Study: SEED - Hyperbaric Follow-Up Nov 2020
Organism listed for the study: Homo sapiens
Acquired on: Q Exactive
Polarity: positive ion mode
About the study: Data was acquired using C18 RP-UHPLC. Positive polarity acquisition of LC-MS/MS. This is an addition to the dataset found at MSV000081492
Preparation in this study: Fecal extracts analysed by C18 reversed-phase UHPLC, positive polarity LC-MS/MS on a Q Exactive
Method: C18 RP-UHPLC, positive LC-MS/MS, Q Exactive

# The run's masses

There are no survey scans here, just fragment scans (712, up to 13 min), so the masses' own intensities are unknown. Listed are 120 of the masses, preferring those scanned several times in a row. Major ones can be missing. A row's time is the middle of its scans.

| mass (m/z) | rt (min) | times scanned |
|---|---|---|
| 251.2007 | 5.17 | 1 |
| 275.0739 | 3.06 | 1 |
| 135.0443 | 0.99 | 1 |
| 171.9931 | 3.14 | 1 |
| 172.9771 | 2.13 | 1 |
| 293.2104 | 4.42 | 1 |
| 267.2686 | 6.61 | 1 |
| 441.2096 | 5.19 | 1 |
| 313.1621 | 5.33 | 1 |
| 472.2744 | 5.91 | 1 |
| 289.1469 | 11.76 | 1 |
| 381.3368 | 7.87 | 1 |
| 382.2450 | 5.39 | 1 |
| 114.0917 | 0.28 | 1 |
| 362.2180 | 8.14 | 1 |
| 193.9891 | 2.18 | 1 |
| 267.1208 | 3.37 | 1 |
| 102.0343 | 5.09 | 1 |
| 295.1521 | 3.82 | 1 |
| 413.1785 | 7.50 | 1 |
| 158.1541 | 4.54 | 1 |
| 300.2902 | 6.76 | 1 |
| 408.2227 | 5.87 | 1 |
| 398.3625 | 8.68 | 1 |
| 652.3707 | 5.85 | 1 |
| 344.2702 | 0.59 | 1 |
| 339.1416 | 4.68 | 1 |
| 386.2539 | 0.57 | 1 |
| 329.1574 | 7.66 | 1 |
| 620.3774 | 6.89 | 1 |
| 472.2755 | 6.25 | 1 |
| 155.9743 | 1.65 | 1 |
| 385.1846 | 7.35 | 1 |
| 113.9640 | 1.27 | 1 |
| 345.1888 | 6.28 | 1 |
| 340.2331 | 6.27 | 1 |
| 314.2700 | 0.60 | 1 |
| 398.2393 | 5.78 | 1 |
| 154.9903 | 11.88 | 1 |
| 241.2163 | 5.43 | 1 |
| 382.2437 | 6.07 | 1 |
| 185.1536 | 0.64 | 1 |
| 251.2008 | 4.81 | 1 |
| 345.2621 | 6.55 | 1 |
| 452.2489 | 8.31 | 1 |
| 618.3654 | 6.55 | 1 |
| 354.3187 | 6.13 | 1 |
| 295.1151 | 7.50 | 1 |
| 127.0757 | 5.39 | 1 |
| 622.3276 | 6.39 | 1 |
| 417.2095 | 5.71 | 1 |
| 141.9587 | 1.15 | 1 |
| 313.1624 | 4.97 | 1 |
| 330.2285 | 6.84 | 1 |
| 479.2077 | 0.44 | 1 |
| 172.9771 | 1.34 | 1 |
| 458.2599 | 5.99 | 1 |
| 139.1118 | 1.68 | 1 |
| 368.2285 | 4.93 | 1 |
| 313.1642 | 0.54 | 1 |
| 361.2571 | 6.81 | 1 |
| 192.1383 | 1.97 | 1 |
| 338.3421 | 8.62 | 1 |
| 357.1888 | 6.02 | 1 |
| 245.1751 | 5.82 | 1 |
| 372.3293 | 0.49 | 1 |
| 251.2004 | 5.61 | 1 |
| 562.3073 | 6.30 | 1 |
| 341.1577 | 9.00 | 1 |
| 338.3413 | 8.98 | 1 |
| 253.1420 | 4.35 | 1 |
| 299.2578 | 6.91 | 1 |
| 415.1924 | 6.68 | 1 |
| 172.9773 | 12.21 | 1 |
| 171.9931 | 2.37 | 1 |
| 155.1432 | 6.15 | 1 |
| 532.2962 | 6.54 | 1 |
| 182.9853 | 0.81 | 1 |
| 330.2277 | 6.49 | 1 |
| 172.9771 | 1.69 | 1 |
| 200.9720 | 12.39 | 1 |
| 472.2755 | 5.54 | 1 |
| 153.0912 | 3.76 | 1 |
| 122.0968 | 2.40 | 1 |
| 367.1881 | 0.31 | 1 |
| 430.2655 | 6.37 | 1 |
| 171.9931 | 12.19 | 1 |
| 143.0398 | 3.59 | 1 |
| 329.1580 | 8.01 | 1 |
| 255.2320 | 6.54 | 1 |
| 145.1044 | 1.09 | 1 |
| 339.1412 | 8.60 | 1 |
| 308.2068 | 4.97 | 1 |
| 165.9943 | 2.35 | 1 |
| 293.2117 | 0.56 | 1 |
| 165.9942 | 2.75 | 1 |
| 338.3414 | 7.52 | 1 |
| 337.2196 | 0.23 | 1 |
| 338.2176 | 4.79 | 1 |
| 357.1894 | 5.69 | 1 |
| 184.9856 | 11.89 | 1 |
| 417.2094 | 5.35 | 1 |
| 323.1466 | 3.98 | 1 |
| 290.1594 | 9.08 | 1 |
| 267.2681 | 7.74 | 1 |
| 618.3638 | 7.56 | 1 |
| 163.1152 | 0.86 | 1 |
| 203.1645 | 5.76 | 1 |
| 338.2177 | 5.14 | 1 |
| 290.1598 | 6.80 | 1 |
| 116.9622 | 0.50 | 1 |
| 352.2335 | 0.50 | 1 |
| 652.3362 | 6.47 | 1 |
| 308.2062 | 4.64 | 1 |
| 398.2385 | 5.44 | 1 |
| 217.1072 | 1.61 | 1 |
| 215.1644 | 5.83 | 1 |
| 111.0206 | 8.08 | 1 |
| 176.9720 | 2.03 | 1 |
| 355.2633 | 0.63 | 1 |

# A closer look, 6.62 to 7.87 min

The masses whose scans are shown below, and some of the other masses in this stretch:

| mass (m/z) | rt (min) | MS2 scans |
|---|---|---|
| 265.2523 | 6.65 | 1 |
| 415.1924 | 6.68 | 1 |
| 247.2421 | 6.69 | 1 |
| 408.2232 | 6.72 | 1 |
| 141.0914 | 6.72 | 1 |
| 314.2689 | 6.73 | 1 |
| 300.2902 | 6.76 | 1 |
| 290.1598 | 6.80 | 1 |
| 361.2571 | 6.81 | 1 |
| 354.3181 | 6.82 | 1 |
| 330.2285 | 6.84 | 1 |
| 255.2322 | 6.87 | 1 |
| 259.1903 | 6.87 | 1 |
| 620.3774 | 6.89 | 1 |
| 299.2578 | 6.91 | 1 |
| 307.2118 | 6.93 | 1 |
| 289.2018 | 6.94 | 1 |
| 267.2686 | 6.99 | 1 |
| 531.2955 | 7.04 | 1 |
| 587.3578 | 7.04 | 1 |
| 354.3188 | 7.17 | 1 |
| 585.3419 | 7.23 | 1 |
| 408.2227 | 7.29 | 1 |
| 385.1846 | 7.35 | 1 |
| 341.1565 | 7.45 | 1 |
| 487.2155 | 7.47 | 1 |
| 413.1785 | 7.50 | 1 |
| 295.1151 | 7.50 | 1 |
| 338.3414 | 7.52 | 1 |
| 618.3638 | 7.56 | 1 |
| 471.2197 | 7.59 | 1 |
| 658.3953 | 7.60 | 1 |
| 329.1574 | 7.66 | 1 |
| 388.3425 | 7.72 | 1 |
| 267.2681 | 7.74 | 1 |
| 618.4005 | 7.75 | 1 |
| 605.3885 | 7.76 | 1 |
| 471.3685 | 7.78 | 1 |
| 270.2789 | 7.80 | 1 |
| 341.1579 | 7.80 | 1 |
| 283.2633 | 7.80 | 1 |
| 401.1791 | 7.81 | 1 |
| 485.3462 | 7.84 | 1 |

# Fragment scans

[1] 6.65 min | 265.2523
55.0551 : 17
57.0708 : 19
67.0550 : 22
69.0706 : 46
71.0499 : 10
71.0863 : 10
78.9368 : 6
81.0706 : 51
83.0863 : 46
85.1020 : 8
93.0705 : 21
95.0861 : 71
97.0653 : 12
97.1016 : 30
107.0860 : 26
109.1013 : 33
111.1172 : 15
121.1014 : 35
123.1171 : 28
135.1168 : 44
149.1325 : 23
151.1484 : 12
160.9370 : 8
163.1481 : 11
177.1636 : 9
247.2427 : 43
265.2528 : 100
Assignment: Fragment formulas: 95.0861 C7H11+, 81.0706 C6H9+. Lipid FA 18:1 (C18H34O2, [M+H-H2O]+), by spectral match.

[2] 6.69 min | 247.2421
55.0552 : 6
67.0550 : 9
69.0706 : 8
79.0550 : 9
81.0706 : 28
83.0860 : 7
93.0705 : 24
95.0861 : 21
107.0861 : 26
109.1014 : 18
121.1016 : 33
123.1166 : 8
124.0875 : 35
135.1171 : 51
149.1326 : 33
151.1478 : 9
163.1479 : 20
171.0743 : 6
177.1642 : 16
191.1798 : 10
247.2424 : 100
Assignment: Comes out with scan 1, and the two masses fit one molecule, C18H34O2, as [M+H-H2O]+ there and [M+H-2H2O]+ here. So this ion is probably C18H31+.

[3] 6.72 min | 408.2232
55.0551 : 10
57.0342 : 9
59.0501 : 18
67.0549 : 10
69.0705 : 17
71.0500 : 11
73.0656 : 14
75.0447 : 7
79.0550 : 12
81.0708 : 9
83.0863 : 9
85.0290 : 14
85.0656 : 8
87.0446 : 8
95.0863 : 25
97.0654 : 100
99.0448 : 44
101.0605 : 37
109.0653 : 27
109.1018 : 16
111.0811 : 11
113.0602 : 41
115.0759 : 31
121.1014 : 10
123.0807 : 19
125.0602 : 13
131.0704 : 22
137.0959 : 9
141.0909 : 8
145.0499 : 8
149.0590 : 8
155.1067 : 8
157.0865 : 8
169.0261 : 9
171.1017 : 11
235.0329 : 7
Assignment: Fragment formulas: 113.0602 C6H9O2+, 101.0605 C5H9O2+, 99.0448 C5H7O2+, 97.0654 C6H9O+. Likely formula C18H30O9 ([M+NH4]+, ion C18H34NO9+). (p = 0.97)

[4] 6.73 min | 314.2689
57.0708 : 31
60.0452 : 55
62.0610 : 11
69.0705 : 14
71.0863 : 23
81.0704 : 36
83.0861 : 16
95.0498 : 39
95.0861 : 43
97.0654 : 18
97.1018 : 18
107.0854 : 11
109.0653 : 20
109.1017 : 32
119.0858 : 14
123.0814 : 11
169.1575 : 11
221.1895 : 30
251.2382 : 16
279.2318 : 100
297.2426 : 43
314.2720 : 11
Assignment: Fragments: 297.2426 C18H33O3+, 279.2318 C18H31O2+, 95.0861 C7H11+, 95.0498 C6H7O+. Ion formula C18H36NO3+; adduct and structure open. (p = 0.98)

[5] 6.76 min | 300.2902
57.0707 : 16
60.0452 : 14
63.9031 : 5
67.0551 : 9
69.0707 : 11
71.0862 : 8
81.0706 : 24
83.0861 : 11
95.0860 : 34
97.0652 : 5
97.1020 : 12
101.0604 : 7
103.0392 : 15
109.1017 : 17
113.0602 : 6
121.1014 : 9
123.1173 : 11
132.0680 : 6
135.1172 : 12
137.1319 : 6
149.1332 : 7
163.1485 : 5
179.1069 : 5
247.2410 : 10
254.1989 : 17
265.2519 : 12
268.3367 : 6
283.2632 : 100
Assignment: Fragments: 283.2632 C18H35O2+, 95.0860 C7H11+, 81.0706 C6H9+. Likely formula C18H34O2 ([M+NH4]+, ion C18H38NO2+). (p = 0.93)

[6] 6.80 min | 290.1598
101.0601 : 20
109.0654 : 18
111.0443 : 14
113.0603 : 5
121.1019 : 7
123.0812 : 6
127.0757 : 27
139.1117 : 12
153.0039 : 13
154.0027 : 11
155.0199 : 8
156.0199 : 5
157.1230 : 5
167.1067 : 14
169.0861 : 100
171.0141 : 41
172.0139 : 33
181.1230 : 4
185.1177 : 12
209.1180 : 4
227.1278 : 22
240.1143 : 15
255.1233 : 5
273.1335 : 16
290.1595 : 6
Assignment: Precursor loses NH3 to 273.1335. Best ion formula, uncertain: C13H24NO6+. (p = 0.80)

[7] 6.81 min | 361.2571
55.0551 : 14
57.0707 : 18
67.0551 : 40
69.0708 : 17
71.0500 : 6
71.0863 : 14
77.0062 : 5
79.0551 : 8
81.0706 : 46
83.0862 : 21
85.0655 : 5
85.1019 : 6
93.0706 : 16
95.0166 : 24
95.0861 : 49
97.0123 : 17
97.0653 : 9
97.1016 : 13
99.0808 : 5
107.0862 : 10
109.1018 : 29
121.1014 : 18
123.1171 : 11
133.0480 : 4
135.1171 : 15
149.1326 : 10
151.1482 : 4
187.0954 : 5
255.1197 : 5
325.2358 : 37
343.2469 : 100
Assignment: Precursor loses H2O to 343.2469. Fragment formulas: 109.1018 C8H13+, 95.0861 C7H11+, 83.0862 C6H11+, 81.0706 C6H9+, 67.0551 C5H7+, 57.0707 C4H9+. Ion formula C19H37O6+; adduct and structure open. (p = 1.00)

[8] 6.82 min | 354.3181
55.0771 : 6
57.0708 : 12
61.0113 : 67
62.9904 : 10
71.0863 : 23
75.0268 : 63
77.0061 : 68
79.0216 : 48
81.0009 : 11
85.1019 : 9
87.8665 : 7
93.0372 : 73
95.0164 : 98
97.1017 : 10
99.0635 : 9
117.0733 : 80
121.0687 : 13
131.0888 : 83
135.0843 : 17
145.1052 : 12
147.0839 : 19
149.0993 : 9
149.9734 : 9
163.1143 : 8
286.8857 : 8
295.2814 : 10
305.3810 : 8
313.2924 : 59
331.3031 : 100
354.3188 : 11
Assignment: Fragments with one fitting formula: 97.1017 C7H13+, 85.1019 C6H13+, 71.0863 C5H11+.

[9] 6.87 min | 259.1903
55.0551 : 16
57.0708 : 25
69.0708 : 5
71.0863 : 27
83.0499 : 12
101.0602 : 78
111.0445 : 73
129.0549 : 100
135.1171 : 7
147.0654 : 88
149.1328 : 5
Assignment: Assigned ions: 147.0654 C6H11O4+, 129.0549 C6H9O3+, 101.0602 C5H9O2+. [M+H]+ of C14H26O4; probably Mono(2-ethylhexyl) adipate, CCCCC(CC)COC(=O)CCCCC(=O)O or a near isomer. (p = 0.82). Likely class: Fatty Acyls.
Chance of each structure for C14H26O4 [M+H]+: Mono(2-ethylhexyl) adipate, CCCCC(CC)COC(=O)CCCCC(=O)O 34%; Diisobutyl adipate, CC(C)COC(=O)CCCCC(=O)OCC(C)C 4%; other 62%

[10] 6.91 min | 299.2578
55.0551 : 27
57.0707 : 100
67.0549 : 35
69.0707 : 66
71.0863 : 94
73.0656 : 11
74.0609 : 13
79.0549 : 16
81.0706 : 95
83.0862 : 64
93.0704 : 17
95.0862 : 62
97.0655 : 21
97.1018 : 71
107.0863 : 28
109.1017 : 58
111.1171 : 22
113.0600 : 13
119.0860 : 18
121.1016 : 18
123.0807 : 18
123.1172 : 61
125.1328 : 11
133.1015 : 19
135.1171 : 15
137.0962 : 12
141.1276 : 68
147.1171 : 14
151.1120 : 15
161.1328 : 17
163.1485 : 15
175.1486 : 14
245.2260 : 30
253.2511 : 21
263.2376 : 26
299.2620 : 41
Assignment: Fragments: 81.0706 C6H9+, 71.0863 C5H11+, 57.0707 C4H9+. Ion formula C18H35O3+; adduct and structure open. (p = 1.00)

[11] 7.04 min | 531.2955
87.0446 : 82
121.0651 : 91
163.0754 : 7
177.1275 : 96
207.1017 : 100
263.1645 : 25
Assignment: Peaks explained: 207.1017 C12H15O3+, 177.1275 C12H17O+. Ion formula C30H43O8+; adduct and structure open. (p = 0.99)

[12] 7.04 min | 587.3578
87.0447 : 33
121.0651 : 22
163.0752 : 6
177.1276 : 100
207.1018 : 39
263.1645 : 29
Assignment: Peaks explained: 207.1018 C12H15O3+, 177.1276 C12H17O+. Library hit: Cc1cc(CCC(=O)OCCOCCOCCOC(=O)CCc2cc(C)c(O)c(C(C)(C)C)c2)cc(C(C)(C)C)c1O; C34H50O8; [M+H]+. No standard was run, so an isomer is possible.

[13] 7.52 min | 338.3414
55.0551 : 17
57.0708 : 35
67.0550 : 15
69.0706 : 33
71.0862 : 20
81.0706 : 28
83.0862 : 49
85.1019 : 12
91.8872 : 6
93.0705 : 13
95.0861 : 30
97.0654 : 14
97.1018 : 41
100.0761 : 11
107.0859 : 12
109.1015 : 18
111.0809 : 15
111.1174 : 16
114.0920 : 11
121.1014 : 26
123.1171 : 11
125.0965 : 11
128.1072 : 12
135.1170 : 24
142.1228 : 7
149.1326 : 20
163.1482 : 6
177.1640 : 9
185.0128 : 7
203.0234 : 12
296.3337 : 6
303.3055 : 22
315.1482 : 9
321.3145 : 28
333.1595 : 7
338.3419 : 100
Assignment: Fragments: 97.1018 C7H13+, 83.0862 C6H11+. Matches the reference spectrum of FA 22:1 amide: C22H43NO, ion [M+H]+.

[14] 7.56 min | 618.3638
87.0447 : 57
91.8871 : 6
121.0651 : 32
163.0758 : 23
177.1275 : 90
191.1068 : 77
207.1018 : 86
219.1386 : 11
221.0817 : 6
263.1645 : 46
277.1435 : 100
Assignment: Assigned product ions: 277.1435 C16H21O4+, 207.1018 C12H15O3+, 177.1275 C12H17O+. Likely formula C34H48O9 ([M+NH4]+, ion C34H52NO9+). (p = 0.93)

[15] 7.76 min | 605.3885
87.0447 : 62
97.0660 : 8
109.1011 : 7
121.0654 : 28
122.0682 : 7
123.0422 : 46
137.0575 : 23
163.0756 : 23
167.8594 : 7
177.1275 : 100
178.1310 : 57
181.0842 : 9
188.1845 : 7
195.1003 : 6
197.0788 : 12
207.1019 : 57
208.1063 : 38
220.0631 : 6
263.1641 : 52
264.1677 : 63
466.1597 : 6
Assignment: Fragments with one fitting formula: 121.0654 C8H9O+, 109.1011 C8H13+, 87.0447 C4H7O2+.

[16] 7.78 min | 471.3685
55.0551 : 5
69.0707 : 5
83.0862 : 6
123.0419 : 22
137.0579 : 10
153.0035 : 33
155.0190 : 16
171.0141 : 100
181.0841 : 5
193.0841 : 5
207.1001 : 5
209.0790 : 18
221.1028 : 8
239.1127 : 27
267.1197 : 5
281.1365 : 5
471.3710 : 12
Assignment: Fragments with one fitting formula: 83.0862 C6H11+, 55.0551 C4H7+.

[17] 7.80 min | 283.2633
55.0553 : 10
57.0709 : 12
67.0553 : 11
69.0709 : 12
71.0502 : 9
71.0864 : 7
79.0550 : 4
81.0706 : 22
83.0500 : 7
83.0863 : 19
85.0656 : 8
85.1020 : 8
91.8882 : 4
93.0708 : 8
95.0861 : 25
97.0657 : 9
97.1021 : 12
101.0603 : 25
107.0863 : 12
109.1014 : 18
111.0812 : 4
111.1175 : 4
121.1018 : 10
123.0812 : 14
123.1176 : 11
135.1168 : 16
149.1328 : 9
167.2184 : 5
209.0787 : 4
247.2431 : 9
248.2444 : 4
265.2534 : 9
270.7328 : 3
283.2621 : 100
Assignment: Precursor loses H2O to 265.2534, 2 H2O to 247.2431. Fragments with one fitting formula: 109.1014 C8H13+, 101.0603 C5H9O2+, 95.0861 C7H11+, 83.0863 C6H11+, 81.0706 C6H9+. Ranked ion formulas (unconfirmed): C18H35O2+, score 0.91. Top candidate: [M+H]+ of C18H34O2.

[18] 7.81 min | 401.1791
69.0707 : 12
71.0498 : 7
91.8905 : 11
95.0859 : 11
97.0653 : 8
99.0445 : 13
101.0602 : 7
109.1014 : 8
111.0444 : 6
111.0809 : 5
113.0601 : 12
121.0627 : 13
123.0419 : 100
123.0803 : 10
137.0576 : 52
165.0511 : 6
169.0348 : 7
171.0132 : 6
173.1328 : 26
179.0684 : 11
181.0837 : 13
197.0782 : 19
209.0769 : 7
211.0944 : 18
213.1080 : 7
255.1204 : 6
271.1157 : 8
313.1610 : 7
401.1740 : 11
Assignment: Best ion formula, uncertain: C17H30NaO9+. (p = 0.59)

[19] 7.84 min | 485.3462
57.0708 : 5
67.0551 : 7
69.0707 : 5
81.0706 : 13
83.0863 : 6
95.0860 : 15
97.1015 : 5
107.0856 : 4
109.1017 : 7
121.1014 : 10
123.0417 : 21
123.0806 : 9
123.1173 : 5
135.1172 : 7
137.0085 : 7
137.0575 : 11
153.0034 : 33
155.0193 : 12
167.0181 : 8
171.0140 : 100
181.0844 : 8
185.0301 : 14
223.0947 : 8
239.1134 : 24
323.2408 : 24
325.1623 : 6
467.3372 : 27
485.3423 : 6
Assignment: Precursor loses H2O to 467.3372. Fragments with one fitting formula: 121.1014 C9H13+, 109.1017 C8H13+, 95.0860 C7H11+, 81.0706 C6H9+, 67.0551 C5H7+.

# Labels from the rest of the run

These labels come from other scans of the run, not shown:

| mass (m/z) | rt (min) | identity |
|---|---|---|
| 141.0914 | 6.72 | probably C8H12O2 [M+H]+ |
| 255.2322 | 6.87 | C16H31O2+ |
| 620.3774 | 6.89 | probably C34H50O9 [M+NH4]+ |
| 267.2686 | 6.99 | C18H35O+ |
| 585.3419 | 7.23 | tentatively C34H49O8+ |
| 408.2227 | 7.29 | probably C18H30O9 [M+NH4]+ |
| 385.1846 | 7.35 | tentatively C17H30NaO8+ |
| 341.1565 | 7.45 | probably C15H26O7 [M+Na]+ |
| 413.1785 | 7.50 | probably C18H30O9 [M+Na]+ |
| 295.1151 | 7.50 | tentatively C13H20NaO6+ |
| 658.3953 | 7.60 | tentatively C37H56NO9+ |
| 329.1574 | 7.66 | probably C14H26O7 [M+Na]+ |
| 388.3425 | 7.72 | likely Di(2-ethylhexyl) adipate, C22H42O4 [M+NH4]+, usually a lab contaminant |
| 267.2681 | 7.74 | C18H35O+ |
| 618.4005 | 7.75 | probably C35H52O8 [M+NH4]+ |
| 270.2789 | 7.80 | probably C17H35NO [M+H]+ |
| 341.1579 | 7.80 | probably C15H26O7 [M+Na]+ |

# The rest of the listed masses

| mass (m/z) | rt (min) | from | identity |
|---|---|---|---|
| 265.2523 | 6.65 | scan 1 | putatively FA 18:1, C18H34O2 [M+H-H2O]+ |
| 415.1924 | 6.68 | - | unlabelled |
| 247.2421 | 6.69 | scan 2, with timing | probably [M+H-2H2O]+ of the molecule that gives 265.2523 (putatively FA 18:1) |
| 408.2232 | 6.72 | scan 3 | probably C18H30O9 [M+NH4]+ |
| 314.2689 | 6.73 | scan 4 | C18H36NO3+ |
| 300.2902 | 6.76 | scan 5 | probably C18H34O2 [M+NH4]+ |
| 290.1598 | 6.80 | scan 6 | tentatively C13H24NO6+ |
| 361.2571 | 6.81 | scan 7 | C19H37O6+ |
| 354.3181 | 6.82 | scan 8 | unlabelled |
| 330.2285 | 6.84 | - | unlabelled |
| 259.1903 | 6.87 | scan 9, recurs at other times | likely Mono(2-ethylhexyl) adipate or an isomer, C14H26O4 [M+H]+, usually a lab contaminant (perhaps background, or a peak's tail) |
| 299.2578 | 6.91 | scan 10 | C18H35O3+ |
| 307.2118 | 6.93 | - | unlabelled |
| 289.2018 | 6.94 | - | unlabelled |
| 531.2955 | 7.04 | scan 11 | C30H43O8+ |
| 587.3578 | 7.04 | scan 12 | putatively Cc1cc(CCC(=O)OCCOCCOCCOC(=O)CCc2cc(C)c(O)c(C(C)(C)C)c2)cc(C(C)(C)C)c1O, C34H50O8 [M+H]+, usually a lab contaminant |
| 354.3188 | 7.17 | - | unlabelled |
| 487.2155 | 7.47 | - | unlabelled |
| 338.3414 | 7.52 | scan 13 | putatively FA 22:1 amide, C22H43NO [M+H]+, usually a lab contaminant |
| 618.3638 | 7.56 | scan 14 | probably C34H48O9 [M+NH4]+ |
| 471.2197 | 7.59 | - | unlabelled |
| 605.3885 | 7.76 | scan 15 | unlabelled |
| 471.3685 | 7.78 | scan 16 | unlabelled |
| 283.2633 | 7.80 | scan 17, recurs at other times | unlabelled (perhaps background, or a peak's tail) |
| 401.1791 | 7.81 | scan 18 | tentatively C17H30NaO9+ |
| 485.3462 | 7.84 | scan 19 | unlabelled |

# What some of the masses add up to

- At 6.65 min, 2 masses probably come from one molecule, putatively FA 18:1 (C18H34O2): 265.2523 [M+H-H2O]+ and 247.2421 [M+H-2H2O]+.